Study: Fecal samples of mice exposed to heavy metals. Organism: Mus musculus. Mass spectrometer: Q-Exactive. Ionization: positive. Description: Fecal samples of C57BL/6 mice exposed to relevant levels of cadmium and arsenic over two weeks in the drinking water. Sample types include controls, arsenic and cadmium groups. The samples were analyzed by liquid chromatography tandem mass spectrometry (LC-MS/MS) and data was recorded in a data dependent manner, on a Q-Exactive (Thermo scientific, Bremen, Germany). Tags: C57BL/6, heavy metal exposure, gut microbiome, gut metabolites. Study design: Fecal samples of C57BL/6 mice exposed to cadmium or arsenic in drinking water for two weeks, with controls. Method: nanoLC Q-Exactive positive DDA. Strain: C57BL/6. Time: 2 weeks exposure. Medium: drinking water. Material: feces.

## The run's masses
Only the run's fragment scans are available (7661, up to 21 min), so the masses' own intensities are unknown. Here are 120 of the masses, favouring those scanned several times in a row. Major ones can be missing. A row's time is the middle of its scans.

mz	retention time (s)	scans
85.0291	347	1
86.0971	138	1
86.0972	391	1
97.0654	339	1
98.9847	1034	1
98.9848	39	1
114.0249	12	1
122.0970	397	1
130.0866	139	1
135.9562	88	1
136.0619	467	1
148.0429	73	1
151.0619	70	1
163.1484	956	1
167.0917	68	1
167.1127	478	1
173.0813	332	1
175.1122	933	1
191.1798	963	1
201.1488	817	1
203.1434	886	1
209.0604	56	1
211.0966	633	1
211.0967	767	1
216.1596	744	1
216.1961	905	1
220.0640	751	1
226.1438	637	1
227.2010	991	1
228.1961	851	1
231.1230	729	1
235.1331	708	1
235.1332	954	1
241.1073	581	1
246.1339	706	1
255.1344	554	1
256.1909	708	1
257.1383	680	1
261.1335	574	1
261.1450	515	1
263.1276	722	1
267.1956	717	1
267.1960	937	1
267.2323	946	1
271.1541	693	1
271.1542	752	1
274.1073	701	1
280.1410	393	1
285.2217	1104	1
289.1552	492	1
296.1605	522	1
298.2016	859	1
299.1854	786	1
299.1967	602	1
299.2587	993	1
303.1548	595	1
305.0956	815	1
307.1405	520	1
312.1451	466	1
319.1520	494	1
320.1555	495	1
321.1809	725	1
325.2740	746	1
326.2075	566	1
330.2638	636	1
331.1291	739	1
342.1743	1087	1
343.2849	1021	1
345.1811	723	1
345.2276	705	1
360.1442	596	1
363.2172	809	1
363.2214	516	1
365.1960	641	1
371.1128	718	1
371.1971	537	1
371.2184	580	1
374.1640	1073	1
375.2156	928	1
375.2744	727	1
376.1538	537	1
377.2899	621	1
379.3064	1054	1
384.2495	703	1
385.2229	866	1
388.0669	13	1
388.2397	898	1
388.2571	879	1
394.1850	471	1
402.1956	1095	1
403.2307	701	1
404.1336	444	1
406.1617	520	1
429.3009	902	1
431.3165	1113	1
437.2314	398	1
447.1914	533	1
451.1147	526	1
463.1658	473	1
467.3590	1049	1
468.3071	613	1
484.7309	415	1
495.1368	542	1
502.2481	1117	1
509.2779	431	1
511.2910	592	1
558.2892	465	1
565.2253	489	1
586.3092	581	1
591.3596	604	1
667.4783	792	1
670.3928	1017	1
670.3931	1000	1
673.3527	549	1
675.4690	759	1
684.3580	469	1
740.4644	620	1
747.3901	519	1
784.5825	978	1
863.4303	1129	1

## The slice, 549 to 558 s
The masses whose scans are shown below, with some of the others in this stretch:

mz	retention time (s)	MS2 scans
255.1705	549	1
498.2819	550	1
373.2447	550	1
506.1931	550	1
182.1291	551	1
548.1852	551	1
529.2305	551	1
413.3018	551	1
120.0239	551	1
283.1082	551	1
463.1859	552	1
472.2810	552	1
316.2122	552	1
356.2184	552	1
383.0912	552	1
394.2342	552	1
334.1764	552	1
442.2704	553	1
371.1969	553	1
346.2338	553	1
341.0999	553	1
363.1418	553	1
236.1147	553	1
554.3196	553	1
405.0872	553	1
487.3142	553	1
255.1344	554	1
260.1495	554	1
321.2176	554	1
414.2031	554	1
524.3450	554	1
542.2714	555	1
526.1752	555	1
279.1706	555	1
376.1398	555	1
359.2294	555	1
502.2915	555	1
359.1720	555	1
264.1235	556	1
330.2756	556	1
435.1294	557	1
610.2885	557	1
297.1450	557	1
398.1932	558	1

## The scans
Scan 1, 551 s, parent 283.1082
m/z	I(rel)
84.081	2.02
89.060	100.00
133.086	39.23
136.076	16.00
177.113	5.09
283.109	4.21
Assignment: Ion formula probably C16H15N2O3+. This spectrum alone may not be enough to confirm it. Confidence 0.72.
Peak formulas, by exact mass:
  m/z 283.109 precursor
  m/z 136.076 C8H10NO+ (loss of C8H5NO2)
Candidates for C16H14N2O3 [M+H]+, with the chance of each:
  0.10 CC(O)=C1C(=O)C2Cc3c([nH]c4ccccc34)CN2C1=O
  0.90 none of these

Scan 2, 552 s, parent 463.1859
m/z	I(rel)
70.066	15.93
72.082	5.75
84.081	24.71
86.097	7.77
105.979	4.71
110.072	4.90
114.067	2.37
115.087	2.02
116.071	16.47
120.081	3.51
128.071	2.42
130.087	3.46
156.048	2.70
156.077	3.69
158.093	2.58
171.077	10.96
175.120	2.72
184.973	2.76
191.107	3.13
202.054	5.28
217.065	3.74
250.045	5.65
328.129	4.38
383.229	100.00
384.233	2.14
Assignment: Precursor loses SO3 to 383.229. Small ions: 171.077 C7H11N2O3+, 116.071 C5H10NO2+, 86.097 C5H12N+, 84.081 C5H10N+, 72.082 C4H10N+, 70.066 C4H8N+. Possible markers: 84.081 (lysine or pipecolate immonium), 70.066 (proline immonium). Tentative formulas, best first: C18H31N4O8S+ 0.10. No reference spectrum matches.

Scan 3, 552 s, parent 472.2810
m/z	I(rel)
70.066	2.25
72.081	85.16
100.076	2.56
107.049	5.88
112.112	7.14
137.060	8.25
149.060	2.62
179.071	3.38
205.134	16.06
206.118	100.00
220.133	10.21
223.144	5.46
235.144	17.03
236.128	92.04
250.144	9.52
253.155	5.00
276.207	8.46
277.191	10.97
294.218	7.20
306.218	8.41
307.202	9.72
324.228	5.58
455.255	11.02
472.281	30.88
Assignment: Likely formula C26H37N3O5 ([M+H]+, ion C26H38N3O5+). Confidence 0.94. Likely class: Phenols.
Peak formulas, by exact mass:
  m/z 472.281 precursor
  m/z 455.255 C26H35N2O5+ (loss of NH3)
  m/z 324.228 C17H30N3O3+ (loss of C9H8O2)
  m/z 307.202 C17H27N2O3+ (loss of C9H11NO2)
  m/z 306.218 C17H28N3O2+ (loss of C9H10O3)
  m/z 294.218 C16H28N3O2+ (loss of C10H10O3)
  m/z 277.191 C16H25N2O2+ (loss of C10H13NO3)
  m/z 276.207 C16H26N3O+ (loss of C10H12O4)
  m/z 253.155 C13H21N2O3+
  m/z 250.144 C14H20NO3+
  m/z 235.144 C13H19N2O2+
  m/z 223.144 C12H19N2O2+
  m/z 220.133 C13H18NO2+
  m/z 206.118 C12H16NO2+
  m/z 205.134 C12H17N2O+
  m/z 137.060 C8H9O2+
  m/z 112.112 C7H14N+
  m/z 107.049 C7H7O+
  m/z 72.081 C4H10N+
Candidates for C26H37N3O5 [M+H]+, with the chance of each:
  0.12 COc1cc(CCC(=O)NCCCN(CCCCN)C(=O)CCc2ccc(O)cc2)ccc1O (in silico)
  0.05 COc1cc(CCC(=O)N(CCCCN)CCCNC(=O)CCc2ccc(O)cc2)ccc1O (in silico)
  0.83 none of these

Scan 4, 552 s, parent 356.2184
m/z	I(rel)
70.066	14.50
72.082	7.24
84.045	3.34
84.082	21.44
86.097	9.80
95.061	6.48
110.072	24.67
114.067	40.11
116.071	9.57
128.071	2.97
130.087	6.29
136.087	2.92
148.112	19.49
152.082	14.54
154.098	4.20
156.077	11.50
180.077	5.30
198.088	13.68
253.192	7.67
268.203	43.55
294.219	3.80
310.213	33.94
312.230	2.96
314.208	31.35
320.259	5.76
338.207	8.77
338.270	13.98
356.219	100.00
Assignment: Ion formula C17H30N3O5+; adduct and structure open. Confidence 0.99. Likely class: Carboxylic acids and derivatives.
Peak formulas, by exact mass:
  m/z 356.219 precursor
  m/z 338.207 C17H28N3O4+ (loss of H2O)
  m/z 314.208 C15H28N3O4+ (loss of C2H2O)
  m/z 312.230 C16H30N3O3+ (loss of CO2)
  m/z 310.213 C16H28N3O3+ (loss of CH2O2)
  m/z 294.219 C16H28N3O2+ (loss of CH2O3)
  m/z 268.203 C14H26N3O2+ (loss of C3H4O3)
  m/z 253.192 C14H25N2O2+ (loss of C3H5NO3)
  m/z 198.088 C8H12N3O3+ (loss of C9H18O2)
  m/z 180.077 C8H10N3O2+ (loss of C9H20O3)
  m/z 156.077 C6H10N3O2+
  m/z 154.098 C7H12N3O+
  m/z 152.082 C7H10N3O+
  m/z 148.112 C10H14N+
  m/z 136.087 C7H10N3+
  m/z 130.087 C6H12NO2+
  m/z 128.071 C6H10NO2+
  m/z 114.067 C4H8N3O+
  m/z 110.072 C5H8N3+
  m/z 95.061 C5H7N2+
  m/z 86.097 C5H12N+
  m/z 84.082 C5H10N+
  m/z 84.045 C4H6NO+
  m/z 72.082 C4H10N+
  m/z 70.066 C4H8N+

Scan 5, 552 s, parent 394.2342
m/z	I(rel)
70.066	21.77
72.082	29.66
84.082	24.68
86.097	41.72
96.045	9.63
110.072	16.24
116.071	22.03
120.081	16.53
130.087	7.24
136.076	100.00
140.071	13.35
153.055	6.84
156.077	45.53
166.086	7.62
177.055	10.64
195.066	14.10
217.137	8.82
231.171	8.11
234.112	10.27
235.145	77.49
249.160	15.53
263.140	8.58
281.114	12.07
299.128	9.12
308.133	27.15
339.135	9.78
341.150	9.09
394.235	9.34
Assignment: Likely formula C20H31N3O5 ([M+H]+, ion C20H32N3O5+). Confidence 1.00.
Peak formulas, by exact mass:
  m/z 394.235 precursor
  m/z 281.114 C13H17N2O5+ (loss of C7H15N)
  m/z 263.140 C14H19N2O3+ (loss of C6H13NO2)
  m/z 249.160 C14H21N2O2+ (loss of C6H11NO3)
  m/z 235.145 C13H19N2O2+ (loss of C7H13NO3)
  m/z 234.112 C13H16NO3+ (loss of C7H16N2O2)
  m/z 231.171 C11H23N2O3+ (loss of C9H9NO2)
  m/z 195.066 C10H11O4+ (loss of C10H21N3O)
  m/z 177.055 C10H9O3+
  m/z 166.086 C9H12NO2+
  m/z 156.077 C6H10N3O2+
  m/z 153.055 C8H9O3+
  m/z 140.071 C7H10NO2+
  m/z 136.076 C8H10NO+
  m/z 130.087 C6H12NO2+
  m/z 120.081 C8H10N+
  m/z 116.071 C5H10NO2+
  m/z 110.072 C5H8N3+
  m/z 96.045 C5H6NO+
  m/z 86.097 C5H12N+
  m/z 84.082 C5H10N+
  m/z 72.082 C4H10N+
  m/z 70.066 C4H8N+

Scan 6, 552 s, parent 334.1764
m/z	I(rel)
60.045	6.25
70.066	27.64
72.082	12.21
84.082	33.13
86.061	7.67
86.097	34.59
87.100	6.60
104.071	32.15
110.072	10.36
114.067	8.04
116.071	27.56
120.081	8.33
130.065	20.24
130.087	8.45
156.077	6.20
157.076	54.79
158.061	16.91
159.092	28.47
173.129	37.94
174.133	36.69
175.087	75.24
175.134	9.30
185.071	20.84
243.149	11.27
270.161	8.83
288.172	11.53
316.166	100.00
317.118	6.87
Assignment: Likely formula C17H23N3O4 ([M+H]+, ion C17H24N3O4+). Confidence 0.92. Likely class: Carboxylic acids and derivatives.
Peak formulas, by exact mass:
  m/z 316.166 C17H22N3O3+ (loss of H2O)
  m/z 288.172 C16H22N3O2+ (loss of CH2O2)
  m/z 270.161 C16H20N3O+ (loss of CH2O2 + H2O)
  m/z 243.149 C15H19N2O+ (loss of C2H5NO3)
  m/z 185.071 C11H9N2O+ (loss of C6H15NO3)
  m/z 175.087 C10H11N2O+ (loss of C7H13NO3)
  m/z 173.129 C8H17N2O2+ (loss of C9H7NO2)
  m/z 159.092 C10H11N2+ (loss of C7H13NO4)
  m/z 158.061 C10H8NO+ (loss of C7H16N2O3)
  m/z 157.076 C10H9N2+ (loss of C7H15NO4)
  m/z 156.077 C6H10N3O2+ (loss of C11H14O2)
  m/z 130.087 C6H12NO2+
  m/z 130.065 C9H8N+
  m/z 120.081 C8H10N+
  m/z 116.071 C5H10NO2+
  m/z 114.067 C4H8N3O+
  m/z 110.072 C5H8N3+
  m/z 104.071 C4H10NO2+
  m/z 86.097 C5H12N+
  m/z 86.061 C4H8NO+
  m/z 84.082 C5H10N+
  m/z 72.082 C4H10N+
  m/z 70.066 C4H8N+
  m/z 60.045 C2H6NO+
Candidates for C17H23N3O4 [M+H]+, with the chance of each:
  0.09 CC(C)CC(NC(=O)C(N)CC1C(=O)Nc2ccccc21)C(=O)O
  0.06 CCC(C)C(NC(=O)C1CC2(O)c3ccccc3NC2N1)C(=O)O (in silico)
  0.03 CC(C)CC(NC(=O)C1CC2(O)c3ccccc3NC2N1)C(=O)O (in silico)
  0.82 none of these

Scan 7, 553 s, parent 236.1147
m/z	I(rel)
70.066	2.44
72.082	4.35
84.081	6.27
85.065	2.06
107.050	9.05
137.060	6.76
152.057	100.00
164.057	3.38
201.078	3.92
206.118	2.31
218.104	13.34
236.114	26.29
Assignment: Ion formula C10H14N5O2+; adduct and structure open. Confidence 0.99. Likely class: Imidazopyrimidines.
Peak formulas, by exact mass:
  m/z 236.114 precursor
  m/z 218.104 C10H12N5O+ (loss of H2O)
  m/z 152.057 C5H6N5O+ (loss of C5H8O)
  m/z 107.050 C7H7O+ (loss of C3H7N5O)
  m/z 84.081 C5H10N+ (loss of C5H4N4O2)
  m/z 72.082 C4H10N+ (loss of C6H4N4O2)

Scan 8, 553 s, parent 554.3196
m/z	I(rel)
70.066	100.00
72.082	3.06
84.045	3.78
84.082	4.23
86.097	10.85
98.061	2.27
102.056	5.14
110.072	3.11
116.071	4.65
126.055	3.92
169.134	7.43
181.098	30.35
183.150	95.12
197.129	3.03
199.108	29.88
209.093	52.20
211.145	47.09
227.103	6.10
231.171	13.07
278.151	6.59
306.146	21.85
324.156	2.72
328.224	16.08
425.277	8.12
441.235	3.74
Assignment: Likely formula C26H43N5O8 ([M+H]+, ion C26H44N5O8+). Confidence 0.99. Likely class: Polypeptides.
Peak formulas, by exact mass:
  m/z 425.277 C21H37N4O5+ (loss of C5H7NO3)
  m/z 328.224 C16H30N3O4+
  m/z 306.146 C15H20N3O4+
  m/z 278.151 C14H20N3O3+
  m/z 231.171 C11H23N2O3+
  m/z 227.103 C10H15N2O4+
  m/z 211.145 C11H19N2O2+
  m/z 209.093 C10H13N2O3+
  m/z 199.108 C9H15N2O3+
  m/z 183.150 C10H19N2O+
  m/z 181.098 C9H13N2O2+
  m/z 169.134 C9H17N2O+
  m/z 116.071 C5H10NO2+
  m/z 102.056 C4H8NO2+
  m/z 86.097 C5H12N+
  m/z 84.082 C5H10N+
  m/z 70.066 C4H8N+

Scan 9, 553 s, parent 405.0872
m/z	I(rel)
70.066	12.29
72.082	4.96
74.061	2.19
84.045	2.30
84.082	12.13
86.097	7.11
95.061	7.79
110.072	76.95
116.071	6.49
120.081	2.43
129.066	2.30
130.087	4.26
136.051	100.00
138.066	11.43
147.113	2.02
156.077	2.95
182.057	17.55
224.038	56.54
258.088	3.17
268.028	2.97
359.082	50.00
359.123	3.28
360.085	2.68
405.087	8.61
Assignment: Precursor loses CH2O2 to 359.082. Tentative formulas, best first: C17H17N4O6S+ 0.51. If right, neutral C17H16N4O6S, [M+H]+. Assuming C17H17N4O6S+: peaks explained: 359.082 C16H15N4O4S+, 224.038 C10H10NO3S+, 182.057 C7H8N3O3+, 138.066 C6H8N3O+, 136.051 C6H6N3O+, 116.071 C5H10NO2+, 110.072 C5H8N3+, 95.061 C5H7N2+, 84.082 C5H10N+, 72.082 C4H10N+, 70.066 C4H8N+. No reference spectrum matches.

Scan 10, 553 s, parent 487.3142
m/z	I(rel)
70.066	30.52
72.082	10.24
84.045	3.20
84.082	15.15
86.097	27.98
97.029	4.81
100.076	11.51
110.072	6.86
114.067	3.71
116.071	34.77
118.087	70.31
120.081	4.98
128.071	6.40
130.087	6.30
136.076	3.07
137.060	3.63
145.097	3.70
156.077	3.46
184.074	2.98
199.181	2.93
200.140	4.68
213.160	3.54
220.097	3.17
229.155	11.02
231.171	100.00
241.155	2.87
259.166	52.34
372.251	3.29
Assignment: Likely formula C23H42N4O7 ([M+H]+, ion C23H43N4O7+). Confidence 0.99. Likely class: Carboxylic acids and derivatives.
Peak formulas, by exact mass:
  m/z 259.166 C12H23N2O4+
  m/z 231.171 C11H23N2O3+
  m/z 229.155 C11H21N2O3+
  m/z 200.140 C9H18N3O2+
  m/z 130.087 C6H12NO2+
  m/z 128.071 C6H10NO2+
  m/z 120.081 C8H10N+
  m/z 118.087 C5H12NO2+
  m/z 116.071 C5H10NO2+
  m/z 110.072 C5H8N3+
  m/z 100.076 C5H10NO+
  m/z 97.029 C5H5O2+
  m/z 86.097 C5H12N+
  m/z 84.082 C5H10N+
  m/z 72.082 C4H10N+
  m/z 70.066 C4H8N+

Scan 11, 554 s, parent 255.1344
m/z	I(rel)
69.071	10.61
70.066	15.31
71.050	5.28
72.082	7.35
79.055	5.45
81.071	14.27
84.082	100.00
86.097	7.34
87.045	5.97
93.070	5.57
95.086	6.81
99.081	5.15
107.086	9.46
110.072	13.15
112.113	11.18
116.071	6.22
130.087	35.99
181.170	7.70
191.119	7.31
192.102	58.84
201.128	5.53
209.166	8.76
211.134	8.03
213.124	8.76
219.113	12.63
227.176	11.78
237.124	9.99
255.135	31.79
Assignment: Ion formula C12H19N2O4+; adduct and structure open. Confidence 0.96. Likely class: Carboxylic acids and derivatives. May be an in-source fragment.
Peak formulas, by exact mass:
  m/z 255.135 precursor
  m/z 237.124 C12H17N2O3+ (loss of H2O)
  m/z 219.113 C12H15N2O2+ (loss of 2 H2O)
  m/z 213.124 C10H17N2O3+ (loss of C2H2O)
  m/z 192.102 C11H14NO2+ (loss of CH5NO2)
  m/z 191.119 C11H15N2O+ (loss of CH2O2 + H2O)
  m/z 130.087 C6H12NO2+ (loss of C6H7NO2)
  m/z 116.071 C5H10NO2+ (loss of C7H9NO2)
  m/z 112.113 C7H14N+ (loss of C5H5NO4)
  m/z 107.086 C8H11+ (loss of C4H8N2O4)
  m/z 99.081 C6H11O+ (loss of C6H8N2O3)
  m/z 95.086 C7H11+ (loss of C5H8N2O4)
  m/z 93.070 C7H9+ (loss of C5H10N2O4)
  m/z 87.045 C4H7O2+ (loss of C8H12N2O2)
  m/z 86.097 C5H12N+ (loss of C7H7NO4)
  m/z 84.082 C5H10N+ (loss of C7H9NO4)
  m/z 81.071 C6H9+ (loss of C6H10N2O4)
  m/z 79.055 C6H7+ (loss of C6H12N2O4)
  m/z 72.082 C4H10N+ (loss of C8H9NO4)
  m/z 71.050 C4H7O+ (loss of C8H12N2O3)
  m/z 70.066 C4H8N+ (loss of C8H11NO4)
  m/z 69.071 C5H9+ (loss of C7H10N2O4)

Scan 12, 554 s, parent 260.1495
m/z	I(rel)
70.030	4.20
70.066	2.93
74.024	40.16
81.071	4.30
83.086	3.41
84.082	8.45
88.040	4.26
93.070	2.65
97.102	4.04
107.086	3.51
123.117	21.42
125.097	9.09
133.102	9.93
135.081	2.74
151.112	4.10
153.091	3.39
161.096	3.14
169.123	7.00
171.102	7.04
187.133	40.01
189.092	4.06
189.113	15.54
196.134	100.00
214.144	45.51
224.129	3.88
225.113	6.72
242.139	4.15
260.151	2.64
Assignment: Likely formula C12H21NO5 ([M+H]+, ion C12H22NO5+). Confidence 0.96.
Peak formulas, by exact mass:
  m/z 260.151 precursor
  m/z 242.139 C12H20NO4+ (loss of H2O)
  m/z 225.113 C12H17O4+ (loss of H2O + NH3)
  m/z 214.144 C11H20NO3+ (loss of CH2O2)
  m/z 196.134 C11H18NO2+ (loss of CH2O2 + H2O)
  m/z 189.113 C9H17O4+ (loss of C3H5NO)
  m/z 189.092 C12H13O2+
  m/z 187.133 C10H19O3+ (loss of C2H3NO2)
  m/z 171.102 C9H15O3+ (loss of C3H7NO2)
  m/z 169.123 C10H17O2+ (loss of C2H5NO3)
  m/z 151.112 C10H15O+ (loss of C2H7NO4)
  m/z 133.102 C10H13+
  m/z 125.097 C8H13O+ (loss of C4H9NO4)
  m/z 123.117 C9H15+ (loss of C3H7NO5)
  m/z 97.102 C7H13+ (loss of C5H9NO5)
  m/z 88.040 C3H6NO2+ (loss of C9H16O3)
  m/z 84.082 C5H10N+ (loss of C7H12O5)
  m/z 81.071 C6H9+ (loss of C6H13NO5)
  m/z 74.024 C2H4NO2+ (loss of C10H18O3)
  m/z 70.030 C3H4NO+ (loss of C9H18O4)
Candidates for C12H21NO5 [M+H]+, with the chance of each:
  0.13 NC(CC(=O)CCCCCCCC(=O)O)C(=O)O (in silico)
  0.87 none of these

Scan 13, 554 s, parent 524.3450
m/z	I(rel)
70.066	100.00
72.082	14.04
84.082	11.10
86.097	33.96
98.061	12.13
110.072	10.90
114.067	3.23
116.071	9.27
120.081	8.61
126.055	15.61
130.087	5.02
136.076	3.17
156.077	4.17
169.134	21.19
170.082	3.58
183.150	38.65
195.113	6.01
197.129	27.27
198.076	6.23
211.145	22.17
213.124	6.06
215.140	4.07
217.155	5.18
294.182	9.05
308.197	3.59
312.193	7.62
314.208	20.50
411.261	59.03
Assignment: Likely formula C26H45N5O6 ([M+H]+, ion C26H46N5O6+). Confidence 0.94. Likely class: Polypeptides.
Peak formulas, by exact mass:
  m/z 411.261 C20H35N4O5+ (loss of C6H11NO)
  m/z 314.208 C15H28N3O4+
  m/z 312.193 C15H26N3O4+
  m/z 294.182 C15H24N3O3+
  m/z 217.155 C10H21N2O3+
  m/z 215.140 C10H19N2O3+
  m/z 213.124 C10H17N2O3+
  m/z 211.145 C11H19N2O2+
  m/z 198.076 C9H12NO4+
  m/z 197.129 C10H17N2O2+
  m/z 195.113 C10H15N2O2+
  m/z 183.150 C10H19N2O+
  m/z 169.134 C9H17N2O+
  m/z 156.077 C6H10N3O2+
  m/z 130.087 C6H12NO2+
  m/z 126.055 C6H8NO2+
  m/z 120.081 C8H10N+
  m/z 116.071 C5H10NO2+
  m/z 110.072 C5H8N3+
  m/z 98.061 C5H8NO+
  m/z 86.097 C5H12N+
  m/z 84.082 C5H10N+
  m/z 72.082 C4H10N+
  m/z 70.066 C4H8N+

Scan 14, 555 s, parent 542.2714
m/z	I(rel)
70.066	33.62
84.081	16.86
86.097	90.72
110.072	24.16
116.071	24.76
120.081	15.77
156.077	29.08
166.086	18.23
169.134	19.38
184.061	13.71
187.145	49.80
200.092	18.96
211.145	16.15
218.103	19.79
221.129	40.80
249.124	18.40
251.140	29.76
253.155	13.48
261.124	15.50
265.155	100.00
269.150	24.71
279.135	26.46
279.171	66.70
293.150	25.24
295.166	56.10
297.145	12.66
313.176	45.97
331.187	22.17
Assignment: Likely formula C25H39N3O10 ([M+H]+, ion C25H40N3O10+). Confidence 0.92.
Peak formulas, by exact mass:
  m/z 331.187 C15H27N2O6+
  m/z 313.176 C15H25N2O5+
  m/z 297.145 C14H21N2O5+
  m/z 295.166 C15H23N2O4+
  m/z 293.150 C15H21N2O4+
  m/z 279.171 C15H23N2O3+
  m/z 279.135 C14H19N2O4+
  m/z 269.150 C13H21N2O4+
  m/z 265.155 C14H21N2O3+
  m/z 261.124 C14H17N2O3+
  m/z 253.155 C13H21N2O3+
  m/z 251.140 C13H19N2O3+
  m/z 249.124 C13H17N2O3+
  m/z 221.129 C12H17N2O2+
  m/z 218.103 C9H16NO5+
  m/z 211.145 C11H19N2O2+
  m/z 200.092 C9H14NO4+
  m/z 187.145 C9H19N2O2+
  m/z 184.061 C8H10NO4+
  m/z 169.134 C9H17N2O+
  m/z 166.086 C9H12NO2+
  m/z 156.077 C6H10N3O2+
  m/z 120.081 C8H10N+
  m/z 116.071 C5H10NO2+
  m/z 110.072 C5H8N3+
  m/z 86.097 C5H12N+
  m/z 84.081 C5H10N+
  m/z 70.066 C4H8N+
Candidates for C25H39N3O10 [M+H]+, with the chance of each:
  0.16 CC(C)CC(NC(=O)C(NCC(=O)C(O)C(O)C(O)CO)C(C)O)C(=O)NC(Cc1ccccc1)C(=O)O (in silico)
  0.03 CCC(C)C(NC(=O)C(NCC(=O)C(O)C(O)C(O)CO)C(C)O)C(=O)NC(Cc1ccccc1)C(=O)O (in silico)
  0.81 none of these

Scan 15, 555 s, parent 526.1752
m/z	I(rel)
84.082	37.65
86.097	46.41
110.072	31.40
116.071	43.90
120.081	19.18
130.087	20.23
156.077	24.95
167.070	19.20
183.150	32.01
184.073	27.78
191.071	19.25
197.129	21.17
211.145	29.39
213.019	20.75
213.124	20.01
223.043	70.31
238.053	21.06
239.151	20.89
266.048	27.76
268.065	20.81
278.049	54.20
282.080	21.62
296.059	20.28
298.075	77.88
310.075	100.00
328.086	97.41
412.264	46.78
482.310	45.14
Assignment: Small ions: 156.077 C6H10N3O2+, 120.081 C8H10N+, 116.071 C5H10NO2+, 110.072 C5H8N3+, 86.097 C5H12N+, 84.082 C5H10N+. Possible markers: 120.081 (phenylalanine immonium), 110.072 (histidine immonium), 84.082 (lysine or pipecolate immonium). Formula: undetermined. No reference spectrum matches.

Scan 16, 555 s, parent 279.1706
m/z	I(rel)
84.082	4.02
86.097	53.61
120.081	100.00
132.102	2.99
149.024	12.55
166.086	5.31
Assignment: H-Leu-Phe-OH, C15H22N2O3, [M+H]+, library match (level 2). SMILES CC(C)CC(N)C(=O)NC(Cc1ccccc1)C(=O)O The isomer H-Phe-Leu-OH (CC(C)CC(NC(=O)C(N)Cc1ccccc1)C(=O)O) fits about as well. Belongs to Carboxylic acids and derivatives.
Peak formulas, by exact mass:
  m/z 166.086 C9H12NO2+ (loss of C6H11NO)
  m/z 120.081 C8H10N+ (loss of C7H13NO3)
  m/z 86.097 C5H12N+ (loss of C10H11NO3)
  m/z 84.082 C5H10N+ (loss of C10H13NO3)

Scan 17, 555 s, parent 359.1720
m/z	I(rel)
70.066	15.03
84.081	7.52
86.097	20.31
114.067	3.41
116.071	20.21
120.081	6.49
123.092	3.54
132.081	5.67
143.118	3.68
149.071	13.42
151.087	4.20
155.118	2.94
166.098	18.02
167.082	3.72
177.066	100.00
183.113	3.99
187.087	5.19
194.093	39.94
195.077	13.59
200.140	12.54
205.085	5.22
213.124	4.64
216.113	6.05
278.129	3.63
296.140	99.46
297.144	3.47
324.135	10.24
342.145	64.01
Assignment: Ion formula probably C18H23N4O4+. Confidence 0.63.
Peak formulas, by exact mass:
  m/z 342.145 C18H20N3O4+ (loss of NH3)
  m/z 324.135 C18H18N3O3+ (loss of H2O + NH3)
  m/z 296.140 C17H18N3O2+ (loss of CH5NO2)
  m/z 216.113 C12H14N3O+ (loss of C6H9NO3)
  m/z 213.124 C10H17N2O3+ (loss of C8H6N2O)
  m/z 200.140 C9H18N3O2+ (loss of C9H5NO2)
  m/z 195.077 C9H11N2O3+ (loss of C9H12N2O)
  m/z 194.093 C9H12N3O2+ (loss of C9H11NO2)
  m/z 187.087 C11H11N2O+ (loss of C7H12N2O3)
  m/z 177.066 C9H9N2O2+ (loss of C9H14N2O2)
  m/z 166.098 C8H12N3O+ (loss of C10H11NO3)
  m/z 151.087 C8H11N2O+
  m/z 149.071 C8H9N2O+
  m/z 132.081 C9H10N+
  m/z 120.081 C8H10N+
  m/z 116.071 C5H10NO2+
  m/z 86.097 C5H12N+
  m/z 84.081 C5H10N+
  m/z 70.066 C4H8N+

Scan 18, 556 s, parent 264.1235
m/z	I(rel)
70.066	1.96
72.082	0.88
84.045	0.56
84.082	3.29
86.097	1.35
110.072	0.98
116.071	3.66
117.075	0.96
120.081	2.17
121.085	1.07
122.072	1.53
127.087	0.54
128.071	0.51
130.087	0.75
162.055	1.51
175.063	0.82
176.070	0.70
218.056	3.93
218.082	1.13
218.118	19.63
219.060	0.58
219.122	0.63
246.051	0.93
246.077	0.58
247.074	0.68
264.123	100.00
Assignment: Likely formula C14H17NO4 ([M+H]+, ion C14H18NO4+). Confidence 0.84. Likely class: Carboxylic acids and derivatives.
Peak formulas, by exact mass:
  m/z 264.123 precursor
  m/z 218.118 C13H16NO2+ (loss of CH2O2)
  m/z 218.082 C12H12NO3+ (loss of C2H6O)
  m/z 162.055 C9H8NO2+ (loss of C5H10O2)
  m/z 120.081 C8H10N+ (loss of C6H8O4)
  m/z 116.071 C5H10NO2+ (loss of C9H8O2)
  m/z 86.097 C5H12N+ (loss of C9H6O4)
  m/z 84.082 C5H10N+ (loss of C9H8O4)
  m/z 72.082 C4H10N+ (loss of C10H8O4)
  m/z 70.066 C4H8N+ (loss of C10H10O4)

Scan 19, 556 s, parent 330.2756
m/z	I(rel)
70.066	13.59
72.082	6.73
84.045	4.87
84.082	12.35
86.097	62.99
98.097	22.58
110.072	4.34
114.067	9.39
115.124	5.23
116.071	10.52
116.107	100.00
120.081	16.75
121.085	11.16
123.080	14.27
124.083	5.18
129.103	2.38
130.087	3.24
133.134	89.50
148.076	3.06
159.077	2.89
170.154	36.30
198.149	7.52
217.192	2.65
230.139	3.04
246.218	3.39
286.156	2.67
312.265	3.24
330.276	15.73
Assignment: Likely formula C17H35N3O3 ([M+H]+, ion C17H36N3O3+). Confidence 0.95. Likely class: Carboxylic acids and derivatives.
Peak formulas, by exact mass:
  m/z 330.276 precursor
  m/z 198.149 C11H20NO2+ (loss of C6H16N2O)
  m/z 170.154 C10H20NO+ (loss of C7H16N2O2)
  m/z 133.134 C6H17N2O+ (loss of C11H19NO2)
  m/z 123.080 C6H9N3+•
  m/z 120.081 C8H10N+
  m/z 116.107 C6H14NO+
  m/z 116.071 C5H10NO2+
  m/z 115.124 C6H15N2+
  m/z 114.067 C4H8N3O+
  m/z 110.072 C5H8N3+
  m/z 98.097 C6H12N+
  m/z 86.097 C5H12N+
  m/z 84.082 C5H10N+
  m/z 84.045 C4H6NO+
  m/z 72.082 C4H10N+
  m/z 70.066 C4H8N+

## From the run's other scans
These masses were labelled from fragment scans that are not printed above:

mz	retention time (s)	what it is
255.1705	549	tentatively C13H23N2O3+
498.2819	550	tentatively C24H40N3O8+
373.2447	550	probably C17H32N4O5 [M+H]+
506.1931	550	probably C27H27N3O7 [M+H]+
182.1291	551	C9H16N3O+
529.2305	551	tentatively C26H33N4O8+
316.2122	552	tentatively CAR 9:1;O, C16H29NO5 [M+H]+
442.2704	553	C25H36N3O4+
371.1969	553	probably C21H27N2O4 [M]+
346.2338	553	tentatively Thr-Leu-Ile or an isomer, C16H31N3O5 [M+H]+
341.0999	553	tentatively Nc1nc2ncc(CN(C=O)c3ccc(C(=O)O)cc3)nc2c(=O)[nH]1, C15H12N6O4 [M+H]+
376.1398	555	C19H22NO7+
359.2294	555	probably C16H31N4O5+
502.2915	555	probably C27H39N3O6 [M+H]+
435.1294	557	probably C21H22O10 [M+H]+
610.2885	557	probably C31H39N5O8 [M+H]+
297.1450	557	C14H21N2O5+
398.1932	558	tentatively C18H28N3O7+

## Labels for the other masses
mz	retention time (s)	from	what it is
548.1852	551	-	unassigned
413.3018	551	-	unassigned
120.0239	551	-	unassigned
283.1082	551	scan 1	tentatively C16H15N2O3+
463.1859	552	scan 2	unassigned
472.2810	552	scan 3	probably C26H37N3O5 [M+H]+
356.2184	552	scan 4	C17H30N3O5+
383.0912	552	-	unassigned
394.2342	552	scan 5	probably C20H31N3O5 [M+H]+
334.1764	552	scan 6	probably C17H23N3O4 [M+H]+
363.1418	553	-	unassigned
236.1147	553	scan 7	C10H14N5O2+
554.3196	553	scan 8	probably C26H43N5O8 [M+H]+
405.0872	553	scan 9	unassigned
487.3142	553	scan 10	probably C23H42N4O7 [M+H]+
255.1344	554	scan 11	C12H19N2O4+
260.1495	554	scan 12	probably C12H21NO5 [M+H]+
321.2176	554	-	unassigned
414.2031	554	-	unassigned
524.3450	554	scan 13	probably C26H45N5O6 [M+H]+
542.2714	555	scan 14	probably C25H39N3O10 [M+H]+
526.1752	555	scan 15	unassigned
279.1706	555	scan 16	putatively H-Leu-Phe-OH or an isomer, C15H22N2O3 [M+H]+
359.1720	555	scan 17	tentatively C18H23N4O4+
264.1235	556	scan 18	probably C14H17NO4 [M+H]+
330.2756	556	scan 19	probably C17H35N3O3 [M+H]+